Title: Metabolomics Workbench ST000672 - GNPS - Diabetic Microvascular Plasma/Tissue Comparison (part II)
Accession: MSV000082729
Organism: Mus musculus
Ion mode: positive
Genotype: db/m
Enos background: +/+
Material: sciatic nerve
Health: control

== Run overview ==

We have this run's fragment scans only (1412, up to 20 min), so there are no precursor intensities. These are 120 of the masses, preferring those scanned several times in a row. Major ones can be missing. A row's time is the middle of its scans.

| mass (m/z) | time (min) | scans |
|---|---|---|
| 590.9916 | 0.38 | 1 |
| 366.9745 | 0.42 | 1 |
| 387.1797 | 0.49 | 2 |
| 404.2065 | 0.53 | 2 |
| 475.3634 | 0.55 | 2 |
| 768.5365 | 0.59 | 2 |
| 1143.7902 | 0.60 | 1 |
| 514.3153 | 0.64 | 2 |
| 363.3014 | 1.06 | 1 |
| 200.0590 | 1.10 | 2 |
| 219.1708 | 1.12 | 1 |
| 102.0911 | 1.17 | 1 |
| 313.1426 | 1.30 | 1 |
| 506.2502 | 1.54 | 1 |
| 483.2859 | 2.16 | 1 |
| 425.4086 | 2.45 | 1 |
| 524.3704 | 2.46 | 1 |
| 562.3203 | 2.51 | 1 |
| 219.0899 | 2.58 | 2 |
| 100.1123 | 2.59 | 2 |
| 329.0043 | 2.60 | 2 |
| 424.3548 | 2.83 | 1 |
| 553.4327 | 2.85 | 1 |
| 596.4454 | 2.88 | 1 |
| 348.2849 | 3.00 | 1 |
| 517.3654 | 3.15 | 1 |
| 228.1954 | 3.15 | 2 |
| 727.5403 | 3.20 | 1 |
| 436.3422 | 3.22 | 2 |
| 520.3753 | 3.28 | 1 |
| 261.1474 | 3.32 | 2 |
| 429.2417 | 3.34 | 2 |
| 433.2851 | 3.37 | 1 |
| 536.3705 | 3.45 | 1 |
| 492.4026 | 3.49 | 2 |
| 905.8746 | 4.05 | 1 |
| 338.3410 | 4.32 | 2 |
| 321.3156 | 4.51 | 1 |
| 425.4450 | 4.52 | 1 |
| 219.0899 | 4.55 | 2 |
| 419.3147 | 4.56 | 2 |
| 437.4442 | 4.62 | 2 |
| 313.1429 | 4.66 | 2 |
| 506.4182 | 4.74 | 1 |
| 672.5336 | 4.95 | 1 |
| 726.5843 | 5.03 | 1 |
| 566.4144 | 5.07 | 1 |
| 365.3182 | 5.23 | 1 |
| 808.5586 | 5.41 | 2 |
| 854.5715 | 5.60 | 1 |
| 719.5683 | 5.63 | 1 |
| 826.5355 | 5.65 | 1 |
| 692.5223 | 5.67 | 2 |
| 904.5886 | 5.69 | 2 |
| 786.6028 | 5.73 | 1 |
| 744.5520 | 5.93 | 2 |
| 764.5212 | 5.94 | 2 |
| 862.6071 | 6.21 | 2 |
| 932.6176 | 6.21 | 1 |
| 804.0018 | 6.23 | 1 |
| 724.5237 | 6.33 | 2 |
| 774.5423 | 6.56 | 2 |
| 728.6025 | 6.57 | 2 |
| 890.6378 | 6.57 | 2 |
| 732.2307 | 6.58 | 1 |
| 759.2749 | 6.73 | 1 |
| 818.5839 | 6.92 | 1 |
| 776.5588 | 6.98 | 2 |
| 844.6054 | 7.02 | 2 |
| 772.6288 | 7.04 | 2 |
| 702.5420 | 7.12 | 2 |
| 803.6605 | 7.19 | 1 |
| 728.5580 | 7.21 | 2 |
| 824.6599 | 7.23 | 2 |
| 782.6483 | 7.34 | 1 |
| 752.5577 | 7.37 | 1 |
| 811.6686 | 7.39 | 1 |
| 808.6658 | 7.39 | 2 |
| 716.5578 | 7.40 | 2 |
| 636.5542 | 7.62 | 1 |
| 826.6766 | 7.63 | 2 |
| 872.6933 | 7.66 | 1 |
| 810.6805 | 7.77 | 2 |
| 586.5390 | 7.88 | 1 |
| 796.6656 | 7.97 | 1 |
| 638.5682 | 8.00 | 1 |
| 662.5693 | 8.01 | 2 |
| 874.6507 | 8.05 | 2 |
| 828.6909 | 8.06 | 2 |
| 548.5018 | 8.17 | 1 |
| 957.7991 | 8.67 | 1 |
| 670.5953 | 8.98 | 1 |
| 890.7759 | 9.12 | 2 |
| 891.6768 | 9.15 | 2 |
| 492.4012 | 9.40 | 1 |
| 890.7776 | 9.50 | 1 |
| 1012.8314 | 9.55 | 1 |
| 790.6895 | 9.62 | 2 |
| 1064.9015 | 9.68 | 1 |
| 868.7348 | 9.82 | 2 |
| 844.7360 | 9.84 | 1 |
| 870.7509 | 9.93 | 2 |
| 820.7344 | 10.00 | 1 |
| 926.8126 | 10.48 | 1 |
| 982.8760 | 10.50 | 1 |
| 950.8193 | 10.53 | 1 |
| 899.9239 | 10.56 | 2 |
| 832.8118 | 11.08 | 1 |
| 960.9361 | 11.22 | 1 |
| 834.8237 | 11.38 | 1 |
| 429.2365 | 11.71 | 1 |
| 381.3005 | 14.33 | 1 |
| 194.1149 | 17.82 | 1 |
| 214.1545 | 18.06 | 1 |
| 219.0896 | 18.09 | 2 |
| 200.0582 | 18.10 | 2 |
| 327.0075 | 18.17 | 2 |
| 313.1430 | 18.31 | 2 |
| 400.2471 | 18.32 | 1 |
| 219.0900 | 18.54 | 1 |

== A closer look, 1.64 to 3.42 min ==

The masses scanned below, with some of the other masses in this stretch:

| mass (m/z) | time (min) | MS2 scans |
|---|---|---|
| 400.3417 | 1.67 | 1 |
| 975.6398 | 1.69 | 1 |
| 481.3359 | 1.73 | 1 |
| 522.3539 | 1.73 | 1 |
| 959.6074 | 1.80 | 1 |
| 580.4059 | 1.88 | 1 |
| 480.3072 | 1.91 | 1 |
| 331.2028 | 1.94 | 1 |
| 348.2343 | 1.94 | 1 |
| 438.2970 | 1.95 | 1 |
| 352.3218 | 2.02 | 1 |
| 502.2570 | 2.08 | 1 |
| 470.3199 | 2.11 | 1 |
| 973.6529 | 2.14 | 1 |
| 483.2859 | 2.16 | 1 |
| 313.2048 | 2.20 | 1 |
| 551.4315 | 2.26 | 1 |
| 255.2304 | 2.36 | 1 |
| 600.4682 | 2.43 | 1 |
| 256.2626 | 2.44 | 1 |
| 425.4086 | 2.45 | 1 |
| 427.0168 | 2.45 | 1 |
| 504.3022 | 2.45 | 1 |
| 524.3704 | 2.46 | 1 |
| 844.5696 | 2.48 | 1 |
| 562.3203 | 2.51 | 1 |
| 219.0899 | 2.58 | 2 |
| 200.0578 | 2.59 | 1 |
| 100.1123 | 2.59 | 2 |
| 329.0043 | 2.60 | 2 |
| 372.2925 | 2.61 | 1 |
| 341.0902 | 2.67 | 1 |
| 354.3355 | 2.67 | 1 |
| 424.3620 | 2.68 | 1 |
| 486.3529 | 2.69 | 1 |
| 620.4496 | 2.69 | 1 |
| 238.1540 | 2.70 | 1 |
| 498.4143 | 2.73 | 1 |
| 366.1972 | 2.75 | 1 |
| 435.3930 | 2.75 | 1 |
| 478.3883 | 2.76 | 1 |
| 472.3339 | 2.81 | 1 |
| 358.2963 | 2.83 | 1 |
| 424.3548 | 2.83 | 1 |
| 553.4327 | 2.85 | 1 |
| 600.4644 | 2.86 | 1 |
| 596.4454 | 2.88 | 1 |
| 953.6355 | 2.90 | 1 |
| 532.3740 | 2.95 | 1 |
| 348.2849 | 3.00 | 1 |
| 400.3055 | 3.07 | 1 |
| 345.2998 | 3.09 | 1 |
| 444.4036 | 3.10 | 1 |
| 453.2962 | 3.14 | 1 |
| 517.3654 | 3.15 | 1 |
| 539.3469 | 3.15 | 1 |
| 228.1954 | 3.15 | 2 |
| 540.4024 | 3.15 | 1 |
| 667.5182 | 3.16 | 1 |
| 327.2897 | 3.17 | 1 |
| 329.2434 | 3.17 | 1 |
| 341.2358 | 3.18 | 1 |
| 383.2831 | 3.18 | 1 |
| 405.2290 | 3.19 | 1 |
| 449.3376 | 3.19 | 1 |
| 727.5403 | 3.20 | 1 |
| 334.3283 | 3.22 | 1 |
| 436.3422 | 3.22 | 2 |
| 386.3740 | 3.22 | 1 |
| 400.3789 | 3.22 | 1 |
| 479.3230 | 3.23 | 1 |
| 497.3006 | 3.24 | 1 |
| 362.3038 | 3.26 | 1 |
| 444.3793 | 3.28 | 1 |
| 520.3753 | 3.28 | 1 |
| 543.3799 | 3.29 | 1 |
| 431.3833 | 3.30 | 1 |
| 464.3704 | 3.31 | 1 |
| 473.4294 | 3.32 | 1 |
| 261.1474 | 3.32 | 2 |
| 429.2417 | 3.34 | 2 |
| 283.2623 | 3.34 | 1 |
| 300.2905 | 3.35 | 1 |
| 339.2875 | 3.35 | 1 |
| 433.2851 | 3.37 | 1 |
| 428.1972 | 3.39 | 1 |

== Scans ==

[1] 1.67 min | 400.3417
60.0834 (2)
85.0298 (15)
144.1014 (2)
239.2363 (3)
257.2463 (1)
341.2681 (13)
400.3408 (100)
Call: Composition C23H46NO4+; not identified further.
Peaks: 144.1014 = C7H14NO2+; 239.2363 = C16H31O+; 341.2681 = C20H37O4+ (loss of C3H9N); 400.3408 = precursor

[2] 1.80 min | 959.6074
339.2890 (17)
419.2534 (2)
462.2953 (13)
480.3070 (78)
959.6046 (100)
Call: Ion formula probably C46H93N2O14P2+. Class: Glycerophospholipids.
Peaks: 339.2890 = C21H39O3+; 480.3070 = C23H47NO7P+; 959.6046 = precursor

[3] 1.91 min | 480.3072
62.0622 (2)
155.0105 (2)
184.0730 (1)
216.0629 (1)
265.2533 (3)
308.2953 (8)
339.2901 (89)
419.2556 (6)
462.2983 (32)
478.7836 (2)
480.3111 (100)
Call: Lipid: LPE 18:1 (C23H46NO7P, [M+H]+).
Peaks: 308.2953 = C20H38NO+; 339.2901 = C21H39O3+; 419.2556 = C21H40O6P+ (loss of C2H7NO); 462.2983 = C23H45NO6P+ (loss of H2O); 480.3111 = precursor

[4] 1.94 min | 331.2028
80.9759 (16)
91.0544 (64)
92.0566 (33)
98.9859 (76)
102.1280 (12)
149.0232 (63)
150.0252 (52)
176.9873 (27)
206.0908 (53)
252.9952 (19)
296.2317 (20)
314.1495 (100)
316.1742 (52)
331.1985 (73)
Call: Fragments with one fitting formula: 102.1280 C6H16N+, 91.0544 C7H7+. Often a marker: 91.0544 (benzyl or tropylium); isomers are possible.

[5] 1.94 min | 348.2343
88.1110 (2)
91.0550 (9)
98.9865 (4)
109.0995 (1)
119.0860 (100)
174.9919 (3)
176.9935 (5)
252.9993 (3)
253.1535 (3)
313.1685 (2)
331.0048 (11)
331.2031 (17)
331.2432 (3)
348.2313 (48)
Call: Fragments with one fitting formula: 119.0860 C9H11+, 91.0550 C7H7+. Formula candidates: C21H34NOS+ 0.37.

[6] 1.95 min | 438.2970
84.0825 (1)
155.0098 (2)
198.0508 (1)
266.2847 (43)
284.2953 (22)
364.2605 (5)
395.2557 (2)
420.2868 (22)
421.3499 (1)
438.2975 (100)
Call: C21H44NO6P, seen as [M+H]+: LPE O-16:1. Double-bond position and branching are not determined.
Peaks: 155.0098 = C3H8O5P+; 266.2847 = C18H36N+; 284.2953 = C18H38NO+; 364.2605 = C18H39NO4P+ (loss of C3H6O2); 420.2868 = C21H43NO5P+ (loss of H2O); 438.2975 = precursor

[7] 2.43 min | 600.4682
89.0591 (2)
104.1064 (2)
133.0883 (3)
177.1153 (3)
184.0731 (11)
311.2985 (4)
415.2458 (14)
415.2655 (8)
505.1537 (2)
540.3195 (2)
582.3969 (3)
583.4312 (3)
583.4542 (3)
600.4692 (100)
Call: Fragments with one fitting formula: 104.1064 C5H14NO+, 89.0591 C4H9O2+. Often a marker: 89.0591 (polyethylene glycol unit); isomers are possible.

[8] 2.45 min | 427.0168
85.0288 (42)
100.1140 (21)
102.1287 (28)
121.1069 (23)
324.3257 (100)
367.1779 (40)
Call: Fragments with one fitting formula: 102.1287 C6H16N+, 85.0288 C4H5O2+.

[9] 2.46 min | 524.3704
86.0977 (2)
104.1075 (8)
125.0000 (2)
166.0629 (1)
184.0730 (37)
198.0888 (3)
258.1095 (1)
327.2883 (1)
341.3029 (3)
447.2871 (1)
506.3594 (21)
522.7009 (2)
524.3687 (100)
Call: Level 3: LPC 18:0 | C26H54NO7P | [M+H]+.
Peaks: 86.0977 = C5H12N+; 104.1075 = C5H14NO+; 125.0000 = C2H6O4P+; 184.0730 = C5H15NO4P+; 198.0888 = C6H17NO4P+; 341.3029 = C21H41O3+; 506.3594 = C26H53NO6P+ (loss of H2O); 524.3687 = precursor

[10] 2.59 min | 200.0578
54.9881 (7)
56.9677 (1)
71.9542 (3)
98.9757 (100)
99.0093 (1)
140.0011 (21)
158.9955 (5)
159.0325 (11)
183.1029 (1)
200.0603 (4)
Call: Likely calcium adduct ion: CaC7H14NO3+.

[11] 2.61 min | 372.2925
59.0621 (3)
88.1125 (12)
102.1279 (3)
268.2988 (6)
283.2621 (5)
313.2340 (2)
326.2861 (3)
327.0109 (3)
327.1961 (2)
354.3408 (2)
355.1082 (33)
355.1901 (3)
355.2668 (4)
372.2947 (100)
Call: Mass differences fit NH3 to 355.2668. Fragments with one fitting formula: 102.1279 C6H16N+, 88.1125 C5H14N+.

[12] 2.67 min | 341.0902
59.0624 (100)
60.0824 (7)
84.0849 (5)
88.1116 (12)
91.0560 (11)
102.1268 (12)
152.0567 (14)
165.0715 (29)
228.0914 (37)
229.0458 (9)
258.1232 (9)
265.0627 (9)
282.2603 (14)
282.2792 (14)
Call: Fragments with one fitting formula: 102.1268 C6H16N+, 88.1116 C5H14N+.

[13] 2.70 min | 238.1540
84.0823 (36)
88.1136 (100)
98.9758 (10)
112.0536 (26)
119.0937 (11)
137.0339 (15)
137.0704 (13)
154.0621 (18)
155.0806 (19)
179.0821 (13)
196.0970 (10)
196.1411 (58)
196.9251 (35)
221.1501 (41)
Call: Mass differences fit C3H9N to 179.0821.

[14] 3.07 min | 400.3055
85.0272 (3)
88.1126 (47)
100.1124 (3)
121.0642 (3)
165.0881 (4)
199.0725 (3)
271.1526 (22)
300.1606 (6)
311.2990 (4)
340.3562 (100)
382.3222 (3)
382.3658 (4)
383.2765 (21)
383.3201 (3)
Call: Ion formula probably C22H42NO5+. This spectrum alone may not be enough to confirm it.

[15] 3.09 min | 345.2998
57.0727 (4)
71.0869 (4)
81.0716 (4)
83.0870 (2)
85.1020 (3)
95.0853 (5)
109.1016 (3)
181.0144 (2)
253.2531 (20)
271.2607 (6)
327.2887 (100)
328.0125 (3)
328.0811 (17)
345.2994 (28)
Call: Tentatively the lipid MG 17:0 (C20H40O4, [M+H]+).
Peaks: 95.0853 = C7H11+; 253.2531 = C17H33O+ (loss of C3H8O3); 327.2887 = C20H39O3+ (loss of H2O); 345.2994 = precursor

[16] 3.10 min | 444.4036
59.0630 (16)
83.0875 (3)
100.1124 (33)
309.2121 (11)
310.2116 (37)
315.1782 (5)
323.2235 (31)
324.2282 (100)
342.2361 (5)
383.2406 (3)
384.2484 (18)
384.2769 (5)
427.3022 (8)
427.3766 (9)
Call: Ion formula probably C26H54NO4+. This spectrum alone may not be enough to confirm it. Some main peaks are unassigned, so the spectrum may be mixed.

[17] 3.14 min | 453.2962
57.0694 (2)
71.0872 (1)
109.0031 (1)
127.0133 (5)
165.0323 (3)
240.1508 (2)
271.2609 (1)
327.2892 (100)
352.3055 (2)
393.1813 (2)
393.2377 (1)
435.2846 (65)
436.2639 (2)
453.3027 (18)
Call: Ion C22H46O7P+, likely [M+H]+ of C22H45O7P; structure open. Class: Glycerophospholipids.
Chance of each structure for C22H45O7P [M+H]+: CCCCCCCCCCCCCCCCC(=O)OCC(O)COP(=O)(OC)OC (in silico) 15%; other 85%
Peaks: 327.2892 = C20H39O3+; 435.2846 = C22H44O6P+ (loss of H2O); 453.3027 = precursor

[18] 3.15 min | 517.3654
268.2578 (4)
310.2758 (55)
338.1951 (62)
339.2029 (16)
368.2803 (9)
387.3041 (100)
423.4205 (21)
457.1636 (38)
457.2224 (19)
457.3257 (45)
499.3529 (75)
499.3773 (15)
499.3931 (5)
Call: Composition C27H53N2O5S+; not identified further. This scan alone may not settle the call.

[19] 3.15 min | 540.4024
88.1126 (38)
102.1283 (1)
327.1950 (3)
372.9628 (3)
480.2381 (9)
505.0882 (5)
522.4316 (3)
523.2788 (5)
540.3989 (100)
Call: Fragments with one fitting formula: 88.1126 C5H14N+. Formula candidates: C34H54NO4+ 0.11.

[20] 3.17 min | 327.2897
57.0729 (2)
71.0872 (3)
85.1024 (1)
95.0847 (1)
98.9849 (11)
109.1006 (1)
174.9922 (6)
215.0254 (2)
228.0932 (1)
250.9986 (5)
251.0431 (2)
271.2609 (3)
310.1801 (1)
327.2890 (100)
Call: Comes out with scan 15, and the two masses fit one molecule, C20H40O4, as [M+H]+ there and [M+H-H2O]+ here. The ion is then C20H39O3+.

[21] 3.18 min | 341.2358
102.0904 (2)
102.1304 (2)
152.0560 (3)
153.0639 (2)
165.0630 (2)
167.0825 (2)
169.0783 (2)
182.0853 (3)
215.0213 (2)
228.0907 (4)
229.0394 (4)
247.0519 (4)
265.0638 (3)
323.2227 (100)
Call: Likely calcium adduct ion: CaC18H37O3+.

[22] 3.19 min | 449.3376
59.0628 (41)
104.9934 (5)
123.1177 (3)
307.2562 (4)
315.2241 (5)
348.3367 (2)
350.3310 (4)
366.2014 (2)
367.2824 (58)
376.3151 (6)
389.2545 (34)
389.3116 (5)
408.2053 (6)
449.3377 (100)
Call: Ion formula probably C26H45N2O4+. This ion alone may not settle the call.
Peaks: 123.1177 = C9H15+; 367.2824 = C22H39O4+ (loss of C4H6N2); 389.2545 = C23H35NO4+•; 449.3377 = precursor

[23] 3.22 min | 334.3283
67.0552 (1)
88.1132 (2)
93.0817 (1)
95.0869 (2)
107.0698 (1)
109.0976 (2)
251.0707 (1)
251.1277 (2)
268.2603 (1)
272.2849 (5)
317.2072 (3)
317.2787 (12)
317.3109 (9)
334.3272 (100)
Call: Fragments with one fitting formula: 107.0698 C4H11O3+, 95.0869 C7H11+, 88.1132 C5H14N+, 67.0552 C5H7+.

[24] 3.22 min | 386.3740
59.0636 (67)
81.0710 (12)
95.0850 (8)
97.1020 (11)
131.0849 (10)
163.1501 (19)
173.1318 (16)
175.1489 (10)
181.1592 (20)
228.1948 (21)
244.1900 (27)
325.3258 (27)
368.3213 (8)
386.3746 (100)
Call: Fragments with one fitting formula: 97.1020 C7H13+, 81.0710 C6H9+.

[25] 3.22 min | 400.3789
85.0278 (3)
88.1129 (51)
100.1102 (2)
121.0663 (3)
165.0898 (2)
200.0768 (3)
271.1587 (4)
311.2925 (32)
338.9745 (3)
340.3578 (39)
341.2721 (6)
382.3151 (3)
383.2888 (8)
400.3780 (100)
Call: Ion formula probably C24H50NO3+. This scan alone may not settle the call.
Chance of each structure for C24H50NO3 [M]+: 2-hydroxyethyl-dimethyl-(2-octadecanoyloxyethyl)azanium, CCCCCCCCCCCCCCCCCC(=O)OCC[N+](C)(C)CCO 17%; other 83%
Peaks: 85.0278 = C4H5O2+; 88.1129 = C5H14N+; 311.2925 = C20H39O2+ (loss of C4H11NO); 340.3578 = C22H46NO+ (loss of C2H4O2); 400.3780 = precursor

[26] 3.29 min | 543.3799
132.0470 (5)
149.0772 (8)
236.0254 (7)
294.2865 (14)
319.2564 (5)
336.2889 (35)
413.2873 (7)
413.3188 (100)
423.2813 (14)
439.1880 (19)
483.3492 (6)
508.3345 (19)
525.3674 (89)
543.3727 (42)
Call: Ion C29H55N2O5S+, likely [M+H]+ of C29H54N2O5S; structure open. Class: Fatty Acyls. This scan alone may not settle the call.
Chance of each structure for C29H54N2O5S [M+H]+: CCCCCCCCC=CCCCCCCCC(=O)SCCNC(=O)CCNC(=O)C(O)C(C)(C)CO (in silico) 14%; other 86%
Peaks: 132.0470 = C5H10NOS+; 336.2889 = C21H38NO2+; 413.2873 = C27H41OS+; 423.2813 = C24H41NO3S+•; 483.3492 = C28H51O4S+ (loss of CH4N2O)

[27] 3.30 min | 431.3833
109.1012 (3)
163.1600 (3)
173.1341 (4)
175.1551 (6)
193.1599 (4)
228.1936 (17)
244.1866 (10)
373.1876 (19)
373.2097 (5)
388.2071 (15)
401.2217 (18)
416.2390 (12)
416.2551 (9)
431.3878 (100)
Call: Fragments with one fitting formula: 109.1012 C8H13+.

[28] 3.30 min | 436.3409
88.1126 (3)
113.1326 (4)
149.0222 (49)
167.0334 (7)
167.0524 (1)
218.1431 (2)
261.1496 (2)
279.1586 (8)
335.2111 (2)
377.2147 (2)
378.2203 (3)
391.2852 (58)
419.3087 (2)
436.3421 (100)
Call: Ion C26H46NO4+, likely [M+NH4]+ of C26H42O4; structure open. Class: Benzene and substituted derivatives. This scan alone may not settle the call.
Peaks: 113.1326 = C8H17+; 167.0334 = C8H7O4+; 279.1586 = C16H23O4+; 391.2852 = C24H39O4+ (loss of C2H7N); 436.3421 = precursor

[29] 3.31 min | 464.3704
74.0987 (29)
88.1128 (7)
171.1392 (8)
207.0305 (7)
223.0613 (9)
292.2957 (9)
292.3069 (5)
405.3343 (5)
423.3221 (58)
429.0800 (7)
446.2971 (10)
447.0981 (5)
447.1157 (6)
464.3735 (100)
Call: Ion formula probably C28H50NO4+. This scan alone may not settle the call.

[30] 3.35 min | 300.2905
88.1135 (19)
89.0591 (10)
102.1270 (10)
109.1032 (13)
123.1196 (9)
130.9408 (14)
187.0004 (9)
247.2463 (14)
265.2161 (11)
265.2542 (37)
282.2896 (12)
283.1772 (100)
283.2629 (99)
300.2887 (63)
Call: Composition C18H38NO2+; not identified further. This scan alone may not settle the call.

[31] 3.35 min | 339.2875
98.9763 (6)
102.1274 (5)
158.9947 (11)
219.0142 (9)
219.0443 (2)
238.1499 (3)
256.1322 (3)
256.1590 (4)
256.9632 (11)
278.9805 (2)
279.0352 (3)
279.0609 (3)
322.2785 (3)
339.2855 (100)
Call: Fragments with one fitting formula: 102.1274 C6H16N+.

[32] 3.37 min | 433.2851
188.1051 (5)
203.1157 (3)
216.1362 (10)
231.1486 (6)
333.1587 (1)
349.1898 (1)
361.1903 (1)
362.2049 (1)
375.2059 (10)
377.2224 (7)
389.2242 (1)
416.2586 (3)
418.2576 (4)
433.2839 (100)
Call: Likely CCOc1ccc2c(c1)C(C)=CC(C)(C)N2c1cc(OCC)cc2c1NC(C)(C)C=C2C (C28H36N2O2, [M+H]+). Class: Quinolines and derivatives.
Chance of each structure for C28H36N2O2 [M+H]+: CCOc1ccc2c(c1)C(C)=CC(C)(C)N2c1cc(OCC)cc2c1NC(C)(C)C=C2C 71%; other 29%
Peaks: 231.1486 = C14H19N2O+; 333.1587 = C21H21N2O2+; 349.1898 = C22H25N2O2+ (loss of C6H12); 361.1903 = C23H25N2O2+ (loss of C5H12); 375.2059 = C24H27N2O2+ (loss of C4H10); 377.2224 = C24H29N2O2+ (loss of C4H8); 389.2242 = C25H29N2O2+ (loss of C3H8); 416.2586 = C28H34NO2+ (loss of NH3); 433.2839 = precursor

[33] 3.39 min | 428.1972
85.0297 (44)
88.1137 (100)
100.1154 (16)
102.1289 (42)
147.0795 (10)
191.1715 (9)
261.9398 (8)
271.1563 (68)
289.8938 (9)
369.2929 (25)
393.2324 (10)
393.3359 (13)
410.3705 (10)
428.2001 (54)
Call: Fragments with one fitting formula: 102.1289 C6H16N+, 85.0297 C4H5O2+.

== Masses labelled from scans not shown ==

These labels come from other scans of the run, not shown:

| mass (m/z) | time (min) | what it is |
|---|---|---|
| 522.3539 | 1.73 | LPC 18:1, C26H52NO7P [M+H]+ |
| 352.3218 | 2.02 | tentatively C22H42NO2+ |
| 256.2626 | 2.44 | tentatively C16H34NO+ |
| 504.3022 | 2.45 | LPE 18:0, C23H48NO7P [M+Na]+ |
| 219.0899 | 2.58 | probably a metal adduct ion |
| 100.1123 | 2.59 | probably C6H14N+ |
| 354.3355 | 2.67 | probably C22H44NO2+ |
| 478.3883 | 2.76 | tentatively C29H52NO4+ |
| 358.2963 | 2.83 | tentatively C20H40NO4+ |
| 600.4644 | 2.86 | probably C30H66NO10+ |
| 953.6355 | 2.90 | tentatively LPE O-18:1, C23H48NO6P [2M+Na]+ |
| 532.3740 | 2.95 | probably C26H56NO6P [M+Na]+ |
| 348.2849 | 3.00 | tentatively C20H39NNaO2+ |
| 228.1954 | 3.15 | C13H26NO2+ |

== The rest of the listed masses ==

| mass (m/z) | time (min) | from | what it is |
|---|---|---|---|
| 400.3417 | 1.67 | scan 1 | C23H46NO4+ |
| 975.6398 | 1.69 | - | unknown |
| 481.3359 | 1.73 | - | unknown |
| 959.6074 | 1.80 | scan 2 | tentatively C46H93N2O14P2+ |
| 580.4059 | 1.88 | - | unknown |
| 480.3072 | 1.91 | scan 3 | LPE 18:1, C23H46NO7P [M+H]+ |
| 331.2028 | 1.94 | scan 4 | unknown |
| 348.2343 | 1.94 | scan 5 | unknown |
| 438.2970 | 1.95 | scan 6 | putatively LPE O-16:1, C21H44NO6P [M+H]+ |
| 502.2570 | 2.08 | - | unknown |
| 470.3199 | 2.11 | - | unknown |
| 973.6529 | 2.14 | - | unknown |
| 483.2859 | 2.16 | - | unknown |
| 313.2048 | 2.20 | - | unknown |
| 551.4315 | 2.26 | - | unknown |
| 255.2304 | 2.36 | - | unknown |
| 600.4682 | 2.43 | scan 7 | unknown |
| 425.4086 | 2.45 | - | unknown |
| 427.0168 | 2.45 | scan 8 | unknown |
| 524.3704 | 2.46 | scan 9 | LPC 18:0, C26H54NO7P [M+H]+ |
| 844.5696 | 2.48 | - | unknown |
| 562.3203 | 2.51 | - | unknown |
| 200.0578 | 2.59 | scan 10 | probably a calcium adduct ion |
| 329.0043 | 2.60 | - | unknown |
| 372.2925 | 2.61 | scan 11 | unknown |
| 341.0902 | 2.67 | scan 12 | unknown |
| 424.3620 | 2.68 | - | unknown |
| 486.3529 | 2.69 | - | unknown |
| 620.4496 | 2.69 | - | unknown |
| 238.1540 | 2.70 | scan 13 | unknown |
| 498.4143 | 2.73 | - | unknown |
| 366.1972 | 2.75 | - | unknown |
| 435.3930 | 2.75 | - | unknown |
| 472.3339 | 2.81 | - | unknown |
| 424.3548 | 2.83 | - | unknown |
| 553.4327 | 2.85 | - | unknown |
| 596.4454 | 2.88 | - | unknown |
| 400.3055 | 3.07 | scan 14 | tentatively C22H42NO5+ |
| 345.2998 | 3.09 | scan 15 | tentatively MG 17:0, C20H40O4 [M+H]+ |
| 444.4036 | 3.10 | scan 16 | tentatively C26H54NO4+ (the spectrum may be mixed) |
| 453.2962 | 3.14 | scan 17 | probably C22H45O7P [M+H]+ |
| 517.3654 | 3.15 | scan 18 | probably C27H53N2O5S+ |
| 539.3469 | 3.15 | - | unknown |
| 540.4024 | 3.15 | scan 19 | unknown |
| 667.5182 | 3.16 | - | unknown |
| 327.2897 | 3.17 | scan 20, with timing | probably [M+H-H2O]+ of the molecule that gives 345.2998 (tentatively MG 17:0) |
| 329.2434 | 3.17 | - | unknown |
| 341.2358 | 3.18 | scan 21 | probably a calcium adduct ion |
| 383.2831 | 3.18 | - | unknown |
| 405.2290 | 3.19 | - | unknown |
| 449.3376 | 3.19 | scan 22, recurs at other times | tentatively C26H45N2O4+ (perhaps background, or a peak's tail) |
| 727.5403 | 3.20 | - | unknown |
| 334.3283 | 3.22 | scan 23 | unknown |
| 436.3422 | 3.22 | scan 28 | probably C26H42O4 [M+NH4]+ |
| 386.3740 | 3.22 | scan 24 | unknown |
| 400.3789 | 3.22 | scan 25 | tentatively C24H50NO3+ |
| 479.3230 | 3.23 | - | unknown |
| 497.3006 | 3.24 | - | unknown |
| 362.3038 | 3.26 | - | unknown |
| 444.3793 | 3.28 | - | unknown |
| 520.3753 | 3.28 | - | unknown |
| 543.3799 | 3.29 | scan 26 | probably C29H54N2O5S [M+H]+ |
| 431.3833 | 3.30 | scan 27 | unknown |
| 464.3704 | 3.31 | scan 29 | tentatively C28H50NO4+ |
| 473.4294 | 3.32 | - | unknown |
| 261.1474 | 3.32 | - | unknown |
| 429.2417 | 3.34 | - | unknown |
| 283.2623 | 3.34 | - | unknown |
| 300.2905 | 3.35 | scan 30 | probably C18H38NO2+ |
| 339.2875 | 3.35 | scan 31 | unknown |
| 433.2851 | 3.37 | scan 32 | likely CCOc1ccc2c(c1)C(C)=CC(C)(C)N2c1cc(OCC)cc2c1NC(C)(C)C=C2C, C28H36N2O2 [M+H]+, usually a lab contaminant |
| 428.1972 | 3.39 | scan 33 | unknown |

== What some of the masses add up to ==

- At 3.09 min, 2 masses probably come from one molecule, tentatively MG 17:0 (C20H40O4): 345.2998 [M+H]+ and 327.2897 [M+H-H2O]+.